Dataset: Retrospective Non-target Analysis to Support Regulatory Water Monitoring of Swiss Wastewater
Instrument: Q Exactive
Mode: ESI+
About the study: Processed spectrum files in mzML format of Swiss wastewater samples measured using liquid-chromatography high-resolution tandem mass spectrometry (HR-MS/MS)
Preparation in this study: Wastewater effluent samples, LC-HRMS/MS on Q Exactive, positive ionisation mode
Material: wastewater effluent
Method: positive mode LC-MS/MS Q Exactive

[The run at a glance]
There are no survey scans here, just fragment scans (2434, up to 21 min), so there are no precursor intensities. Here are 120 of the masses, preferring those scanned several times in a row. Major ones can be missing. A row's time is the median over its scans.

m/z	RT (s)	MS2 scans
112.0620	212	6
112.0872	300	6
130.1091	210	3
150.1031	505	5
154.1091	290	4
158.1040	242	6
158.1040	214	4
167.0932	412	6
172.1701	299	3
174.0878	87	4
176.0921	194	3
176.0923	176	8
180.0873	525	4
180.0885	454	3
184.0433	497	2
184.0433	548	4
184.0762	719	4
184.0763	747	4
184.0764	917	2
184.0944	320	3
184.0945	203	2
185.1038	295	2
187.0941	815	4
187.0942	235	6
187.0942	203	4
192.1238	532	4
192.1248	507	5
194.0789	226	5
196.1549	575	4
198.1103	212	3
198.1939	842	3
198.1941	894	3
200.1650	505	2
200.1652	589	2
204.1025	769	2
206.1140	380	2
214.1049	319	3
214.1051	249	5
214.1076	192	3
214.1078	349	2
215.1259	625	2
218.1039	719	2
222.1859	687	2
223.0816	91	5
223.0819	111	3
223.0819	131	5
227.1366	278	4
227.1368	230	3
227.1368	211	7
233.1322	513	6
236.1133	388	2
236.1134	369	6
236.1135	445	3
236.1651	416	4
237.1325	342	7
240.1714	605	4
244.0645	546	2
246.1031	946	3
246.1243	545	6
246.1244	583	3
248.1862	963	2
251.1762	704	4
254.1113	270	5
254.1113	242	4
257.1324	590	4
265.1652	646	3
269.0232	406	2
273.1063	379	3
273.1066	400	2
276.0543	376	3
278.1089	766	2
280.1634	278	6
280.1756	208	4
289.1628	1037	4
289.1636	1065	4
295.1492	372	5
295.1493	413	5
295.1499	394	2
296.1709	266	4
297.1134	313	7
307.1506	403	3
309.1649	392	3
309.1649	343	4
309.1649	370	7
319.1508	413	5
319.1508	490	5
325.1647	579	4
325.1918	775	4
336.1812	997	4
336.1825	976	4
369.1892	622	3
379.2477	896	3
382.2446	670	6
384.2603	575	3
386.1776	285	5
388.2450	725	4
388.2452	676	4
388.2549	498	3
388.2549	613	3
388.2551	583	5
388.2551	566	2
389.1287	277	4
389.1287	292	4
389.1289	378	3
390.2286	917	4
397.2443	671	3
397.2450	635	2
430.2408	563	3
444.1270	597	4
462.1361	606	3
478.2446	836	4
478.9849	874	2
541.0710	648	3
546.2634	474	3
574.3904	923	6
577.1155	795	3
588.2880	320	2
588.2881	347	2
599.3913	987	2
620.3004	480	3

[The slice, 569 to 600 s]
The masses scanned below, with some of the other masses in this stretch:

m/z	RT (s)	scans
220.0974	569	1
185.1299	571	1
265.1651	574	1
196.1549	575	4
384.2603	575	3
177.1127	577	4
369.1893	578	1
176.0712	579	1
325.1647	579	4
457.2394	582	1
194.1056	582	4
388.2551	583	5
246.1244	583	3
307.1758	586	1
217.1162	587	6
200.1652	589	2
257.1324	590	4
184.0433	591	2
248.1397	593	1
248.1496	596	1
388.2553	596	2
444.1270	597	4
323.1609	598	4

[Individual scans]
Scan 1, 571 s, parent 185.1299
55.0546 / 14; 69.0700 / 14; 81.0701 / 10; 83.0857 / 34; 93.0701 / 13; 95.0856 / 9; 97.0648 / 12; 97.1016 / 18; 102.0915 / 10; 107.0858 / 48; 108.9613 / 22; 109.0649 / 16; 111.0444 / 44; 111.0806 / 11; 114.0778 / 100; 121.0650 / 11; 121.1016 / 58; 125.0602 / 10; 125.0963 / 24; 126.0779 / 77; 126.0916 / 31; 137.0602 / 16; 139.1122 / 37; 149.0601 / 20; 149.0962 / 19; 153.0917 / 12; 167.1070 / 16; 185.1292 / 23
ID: By mass alone: 153.0917 C9H13O2+, 139.1122 C9H15O+, 125.0963 C8H13O+, 125.0602 C7H9O2+, 121.1016 C9H13+, 111.0806 C7H11O+, 111.0444 C6H7O2+, 109.0649 C7H9O+, 107.0858 C8H11+, 102.0915 C5H12NO+, 97.1016 C7H13+, 97.0648 C6H9O+, 95.0856 C7H11+, 93.0701 C7H9+, 83.0857 C6H11+, 81.0701 C6H9+, 69.0700 C5H9+, 55.0546 C4H7+.

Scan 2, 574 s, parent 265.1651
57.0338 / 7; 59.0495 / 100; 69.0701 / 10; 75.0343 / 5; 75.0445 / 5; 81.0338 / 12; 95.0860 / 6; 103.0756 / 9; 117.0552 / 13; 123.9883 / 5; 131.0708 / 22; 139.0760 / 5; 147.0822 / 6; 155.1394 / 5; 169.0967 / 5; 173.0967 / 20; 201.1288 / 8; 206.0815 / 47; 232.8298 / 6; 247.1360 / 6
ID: Best ion formula, uncertain: C12H25O6+.
Assigned peaks:
m/z 57.0338 C3H5O+
m/z 59.0495 C3H7O+
m/z 69.0701 C5H9+
m/z 75.0445 C3H7O2+
m/z 81.0338 C5H5O+
m/z 95.0860 C7H11+
m/z 103.0756 C5H11O2+
m/z 117.0552 C5H9O3+
m/z 131.0708 C6H11O3+
m/z 139.0760 C8H11O2+

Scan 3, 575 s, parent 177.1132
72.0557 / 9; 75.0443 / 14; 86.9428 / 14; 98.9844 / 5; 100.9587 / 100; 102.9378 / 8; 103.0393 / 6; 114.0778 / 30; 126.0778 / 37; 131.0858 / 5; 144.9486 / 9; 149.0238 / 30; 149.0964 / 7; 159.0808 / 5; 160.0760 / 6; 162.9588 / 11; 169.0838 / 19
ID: By mass alone: 149.0964 C10H13O+, 131.0858 C10H11+, 103.0393 C4H7O3+, 75.0443 C3H7O2+, 72.0557 C2H6N3+.

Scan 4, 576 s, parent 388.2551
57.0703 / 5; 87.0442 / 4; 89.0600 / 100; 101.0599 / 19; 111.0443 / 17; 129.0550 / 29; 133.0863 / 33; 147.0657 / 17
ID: [M+NH4]+ of C16H34O9; probably Octaethylene glycol, OCCOCCOCCOCCOCCOCCOCCOCCO or a near isomer. Class: Organooxygen compounds.
Structure candidates for C16H34O9 [M+NH4]+, most likely first:
44% Octaethylene glycol, OCCOCCOCCOCCOCCOCCOCCOCCO
56% none of these
Assigned peaks:
m/z 57.0703 C4H9+
m/z 87.0442 C4H7O2+
m/z 89.0600 C4H9O2+
m/z 101.0599 C5H9O2+
m/z 111.0443 C6H7O2+
m/z 129.0550 C6H9O3+
m/z 133.0863 C6H13O3+
m/z 147.0657 C6H11O4+

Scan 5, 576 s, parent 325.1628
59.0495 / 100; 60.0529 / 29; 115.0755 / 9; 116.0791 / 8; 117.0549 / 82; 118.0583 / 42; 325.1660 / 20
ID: By mass alone: 117.0549 C5H9O3+, 115.0755 C6H11O2+, 59.0495 C3H7O+.

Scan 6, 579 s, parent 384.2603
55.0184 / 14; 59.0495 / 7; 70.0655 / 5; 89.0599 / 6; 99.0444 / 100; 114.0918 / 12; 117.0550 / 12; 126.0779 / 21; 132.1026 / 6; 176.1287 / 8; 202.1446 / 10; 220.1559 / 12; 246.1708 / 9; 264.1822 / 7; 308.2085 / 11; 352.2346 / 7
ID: Ion C17H38NO8+, likely [M+NH4]+ of C17H34O8; structure open. This scan alone may not settle the call.
Assigned peaks:
m/z 55.0184 C3H3O+
m/z 59.0495 C3H7O+
m/z 89.0599 C4H9O2+
m/z 99.0444 C5H7O2+
m/z 117.0550 C5H9O3+
m/z 176.1287 C8H18NO3+
m/z 202.1446 C10H20NO3+
m/z 220.1559 C10H22NO4+
m/z 264.1822 C12H26NO5+
m/z 308.2085 C14H30NO6+ (loss of C3H8O2)
m/z 352.2346 C16H34NO7+ (loss of CH4O)

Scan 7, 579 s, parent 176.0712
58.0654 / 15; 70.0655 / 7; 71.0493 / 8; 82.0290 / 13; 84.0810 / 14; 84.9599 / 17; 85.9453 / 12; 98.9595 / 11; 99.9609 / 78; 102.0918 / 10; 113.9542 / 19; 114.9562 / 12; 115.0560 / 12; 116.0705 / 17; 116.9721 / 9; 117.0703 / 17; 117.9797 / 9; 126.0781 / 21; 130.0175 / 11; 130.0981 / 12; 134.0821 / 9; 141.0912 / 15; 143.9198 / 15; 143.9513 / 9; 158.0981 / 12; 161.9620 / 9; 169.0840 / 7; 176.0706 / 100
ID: Best ion formula, uncertain: C10H10NO2+. This spectrum alone may not be enough to confirm it.

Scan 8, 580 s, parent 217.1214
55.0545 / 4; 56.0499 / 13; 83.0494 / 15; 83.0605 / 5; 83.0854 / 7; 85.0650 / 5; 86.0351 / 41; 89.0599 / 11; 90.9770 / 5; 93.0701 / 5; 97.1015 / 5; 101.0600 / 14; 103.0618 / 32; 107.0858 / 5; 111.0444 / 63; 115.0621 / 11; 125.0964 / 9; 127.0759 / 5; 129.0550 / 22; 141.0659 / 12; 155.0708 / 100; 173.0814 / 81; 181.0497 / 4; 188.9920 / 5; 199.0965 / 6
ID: By mass alone: 125.0964 C8H13O+, 111.0444 C6H7O2+, 101.0600 C5H9O2+, 97.1015 C7H13+, 93.0701 C7H9+, 89.0599 C4H9O2+, 83.0854 C6H11+, 83.0494 C5H7O+, 56.0499 C3H6N+.

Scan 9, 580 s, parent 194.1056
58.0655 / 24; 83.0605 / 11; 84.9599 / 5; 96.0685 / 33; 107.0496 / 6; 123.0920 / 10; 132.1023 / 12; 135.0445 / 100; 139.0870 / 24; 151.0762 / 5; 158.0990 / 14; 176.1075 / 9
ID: By mass alone: 151.0762 C9H11O2+, 139.0870 C7H11N2O+, 123.0920 C7H11N2+, 83.0605 C4H7N2+, 58.0655 C3H8N+.

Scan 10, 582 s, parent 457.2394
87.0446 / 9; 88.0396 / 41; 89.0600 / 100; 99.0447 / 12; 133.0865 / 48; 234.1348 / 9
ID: By mass alone: 133.0865 C6H13O3+, 99.0447 C5H7O2+, 89.0600 C4H9O2+, 88.0396 C3H6NO2+, 87.0446 C4H7O2+. Tentative formulas, best first: C18H37N2O11+ 0.14.

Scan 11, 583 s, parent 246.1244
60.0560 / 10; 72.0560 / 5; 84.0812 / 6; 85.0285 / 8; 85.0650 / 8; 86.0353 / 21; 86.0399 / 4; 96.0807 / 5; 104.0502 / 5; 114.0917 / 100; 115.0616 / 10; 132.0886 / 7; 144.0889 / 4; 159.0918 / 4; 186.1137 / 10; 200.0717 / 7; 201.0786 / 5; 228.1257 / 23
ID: Tentative formulas, best first: C13H16N3O2+ 0.70. Top candidate: [M+H]+ of C13H15N3O2. Assuming C13H16N3O2+: fragments: 200.0717 C12H10NO2+, 159.0918 C10H11N2+, 114.0917 C6H12NO+, 104.0502 C7H6N+, 96.0807 C6H10N+, 85.0650 C5H9O+, 85.0285 C4H5O2+, 84.0812 C5H10N+.

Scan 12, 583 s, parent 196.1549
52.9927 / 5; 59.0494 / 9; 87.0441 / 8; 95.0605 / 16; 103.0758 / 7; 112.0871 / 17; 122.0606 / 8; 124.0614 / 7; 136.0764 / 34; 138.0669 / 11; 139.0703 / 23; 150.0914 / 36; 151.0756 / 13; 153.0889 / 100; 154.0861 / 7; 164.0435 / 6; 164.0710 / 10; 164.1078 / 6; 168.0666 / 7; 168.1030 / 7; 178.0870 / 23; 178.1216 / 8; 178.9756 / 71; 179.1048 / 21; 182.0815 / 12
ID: Ion formula C8H22NO4+; adduct and structure open. This scan alone may not settle the call.

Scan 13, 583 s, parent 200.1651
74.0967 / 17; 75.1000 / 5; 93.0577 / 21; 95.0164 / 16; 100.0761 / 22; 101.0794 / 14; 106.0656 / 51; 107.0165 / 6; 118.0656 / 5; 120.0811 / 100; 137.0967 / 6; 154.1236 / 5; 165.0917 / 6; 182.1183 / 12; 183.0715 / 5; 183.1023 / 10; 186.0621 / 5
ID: Best ion formula, uncertain: C11H22NO2+.
Assigned peaks:
m/z 74.0967 C4H12N+
m/z 93.0577 C6H7N+•
m/z 100.0761 C5H10NO+
m/z 106.0656 C7H8N+
m/z 120.0811 C8H10N+
m/z 137.0967 C9H13O+
m/z 154.1236 C9H16NO+ (loss of C2H6O)

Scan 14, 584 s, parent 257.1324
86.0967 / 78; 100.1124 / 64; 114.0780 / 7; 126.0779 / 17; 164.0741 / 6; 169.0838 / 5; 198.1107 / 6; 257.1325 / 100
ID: Ion C12H21N2O2S+, likely [M+H]+ of C12H20N2O2S; structure open. Class: Benzene and substituted derivatives.
Structure candidates for C12H20N2O2S [M+H]+, most likely first:
34% 4-[2-(diethylamino)ethylsulfonyl]aniline, CCN(CC)CCS(=O)(=O)c1ccc(N)cc1
4% 2-[2-(diethylamino)ethylsulfonyl]aniline, CCN(CC)CCS(=O)(=O)c1ccccc1N
62% none of these
Assigned peaks:
m/z 86.0967 C5H12N+
m/z 100.1124 C6H14N+
m/z 164.0741 C6H14NO2S+ (loss of C6H7N)
m/z 257.1325 C12H21N2O2S+ precursor

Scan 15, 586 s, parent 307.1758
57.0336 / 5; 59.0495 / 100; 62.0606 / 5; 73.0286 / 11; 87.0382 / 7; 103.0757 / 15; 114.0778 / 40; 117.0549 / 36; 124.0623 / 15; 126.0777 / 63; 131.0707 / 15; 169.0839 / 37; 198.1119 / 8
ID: By mass alone: 131.0707 C6H11O3+, 117.0549 C5H9O3+, 103.0757 C5H11O2+, 73.0286 C3H5O2+, 62.0606 C2H8NO+, 59.0495 C3H7O+, 57.0336 C3H5O+.

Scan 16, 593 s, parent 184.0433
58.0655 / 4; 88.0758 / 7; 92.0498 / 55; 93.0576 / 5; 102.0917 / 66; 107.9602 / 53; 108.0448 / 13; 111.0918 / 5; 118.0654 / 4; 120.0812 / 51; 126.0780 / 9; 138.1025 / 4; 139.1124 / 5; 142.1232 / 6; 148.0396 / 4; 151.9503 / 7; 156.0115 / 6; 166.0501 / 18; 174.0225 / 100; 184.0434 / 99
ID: By mass alone: 120.0812 C8H10N+, 108.0448 C6H6NO+, 92.0498 C6H6N+.

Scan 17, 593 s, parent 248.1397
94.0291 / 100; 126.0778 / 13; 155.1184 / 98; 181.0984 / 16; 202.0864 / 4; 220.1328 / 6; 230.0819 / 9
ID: Ion C13H18N3O2+, likely [M+H]+ of C13H17N3O2; structure open.
Assigned peaks:
m/z 94.0291 C5H4NO+
m/z 155.1184 C8H15N2O+ (loss of C5H3NO)
m/z 181.0984 C9H13N2O2+ (loss of C4H5N)
m/z 202.0864 C12H12NO2+ (loss of CH6N2)

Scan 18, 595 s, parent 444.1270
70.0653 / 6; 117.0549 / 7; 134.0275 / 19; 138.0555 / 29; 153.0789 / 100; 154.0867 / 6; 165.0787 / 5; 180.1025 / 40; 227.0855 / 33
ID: Tentative formulas, best first: C18H26N3O6S2+ 0.65. Top candidate: [M+H]+ of C18H25N3O6S2. Assuming C18H26N3O6S2+: assigned product ions: 180.1025 C10H14NO2+, 154.0867 C8H12NO2+, 138.0555 C7H8NO2+, 134.0275 C4H8NO2S+, 117.0549 C5H9O3+, 70.0653 C4H8N+.

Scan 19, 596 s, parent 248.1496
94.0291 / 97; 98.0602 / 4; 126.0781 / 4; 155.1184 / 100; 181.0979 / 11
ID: By mass alone: 155.1184 C8H15N2O+.

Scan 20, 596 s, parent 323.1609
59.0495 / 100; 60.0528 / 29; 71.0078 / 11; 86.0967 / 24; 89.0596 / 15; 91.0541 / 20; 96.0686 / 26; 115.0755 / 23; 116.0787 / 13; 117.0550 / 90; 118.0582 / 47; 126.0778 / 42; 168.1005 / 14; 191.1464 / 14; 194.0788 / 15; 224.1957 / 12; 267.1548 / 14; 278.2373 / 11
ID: Best ion formula, uncertain: C16H23N2O5+. This spectrum alone may not be enough to confirm it.
Assigned peaks:
m/z 59.0495 C3H7O+
m/z 86.0967 C5H12N+
m/z 89.0596 C4H9O2+
m/z 91.0541 C7H7+
m/z 115.0755 C6H11O2+
m/z 117.0550 C5H9O3+

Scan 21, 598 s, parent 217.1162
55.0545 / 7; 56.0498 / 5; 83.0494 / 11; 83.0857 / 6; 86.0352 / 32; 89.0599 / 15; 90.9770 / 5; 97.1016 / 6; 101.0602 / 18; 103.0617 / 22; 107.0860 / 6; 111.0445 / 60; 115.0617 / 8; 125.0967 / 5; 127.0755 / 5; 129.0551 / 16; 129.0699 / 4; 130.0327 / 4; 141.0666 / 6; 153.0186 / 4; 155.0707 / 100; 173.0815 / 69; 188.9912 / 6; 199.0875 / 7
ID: By mass alone: 141.0666 C6H9N2O2+, 89.0599 C4H9O2+.

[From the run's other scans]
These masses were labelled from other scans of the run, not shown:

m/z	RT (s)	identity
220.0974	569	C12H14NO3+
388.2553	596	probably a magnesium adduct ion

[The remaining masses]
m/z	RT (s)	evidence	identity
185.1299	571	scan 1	unassigned
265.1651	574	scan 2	tentatively C12H25O6+
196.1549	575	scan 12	probably C8H22NO4+
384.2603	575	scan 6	probably C17H34O8 [M+NH4]+
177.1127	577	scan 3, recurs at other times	unassigned (perhaps background, or a peak's tail)
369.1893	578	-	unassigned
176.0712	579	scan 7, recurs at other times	tentatively C10H10NO2+ (perhaps background, or a peak's tail)
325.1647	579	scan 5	unassigned
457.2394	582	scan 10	unassigned
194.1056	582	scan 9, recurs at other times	unassigned (perhaps background, or a peak's tail)
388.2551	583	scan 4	likely Octaethylene glycol or an isomer, C16H34O9 [M+NH4]+, usually a lab contaminant
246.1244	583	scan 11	unassigned
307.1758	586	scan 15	unassigned
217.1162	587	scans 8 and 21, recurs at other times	unassigned (perhaps background, or a peak's tail)
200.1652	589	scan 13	tentatively C11H22NO2+
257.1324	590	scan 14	probably C12H20N2O2S [M+H]+
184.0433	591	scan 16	unassigned
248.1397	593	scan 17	probably C13H17N3O2 [M+H]+
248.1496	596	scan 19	unassigned
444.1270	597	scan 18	unassigned
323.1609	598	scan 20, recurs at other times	tentatively C16H23N2O5+ (perhaps background, or a peak's tail)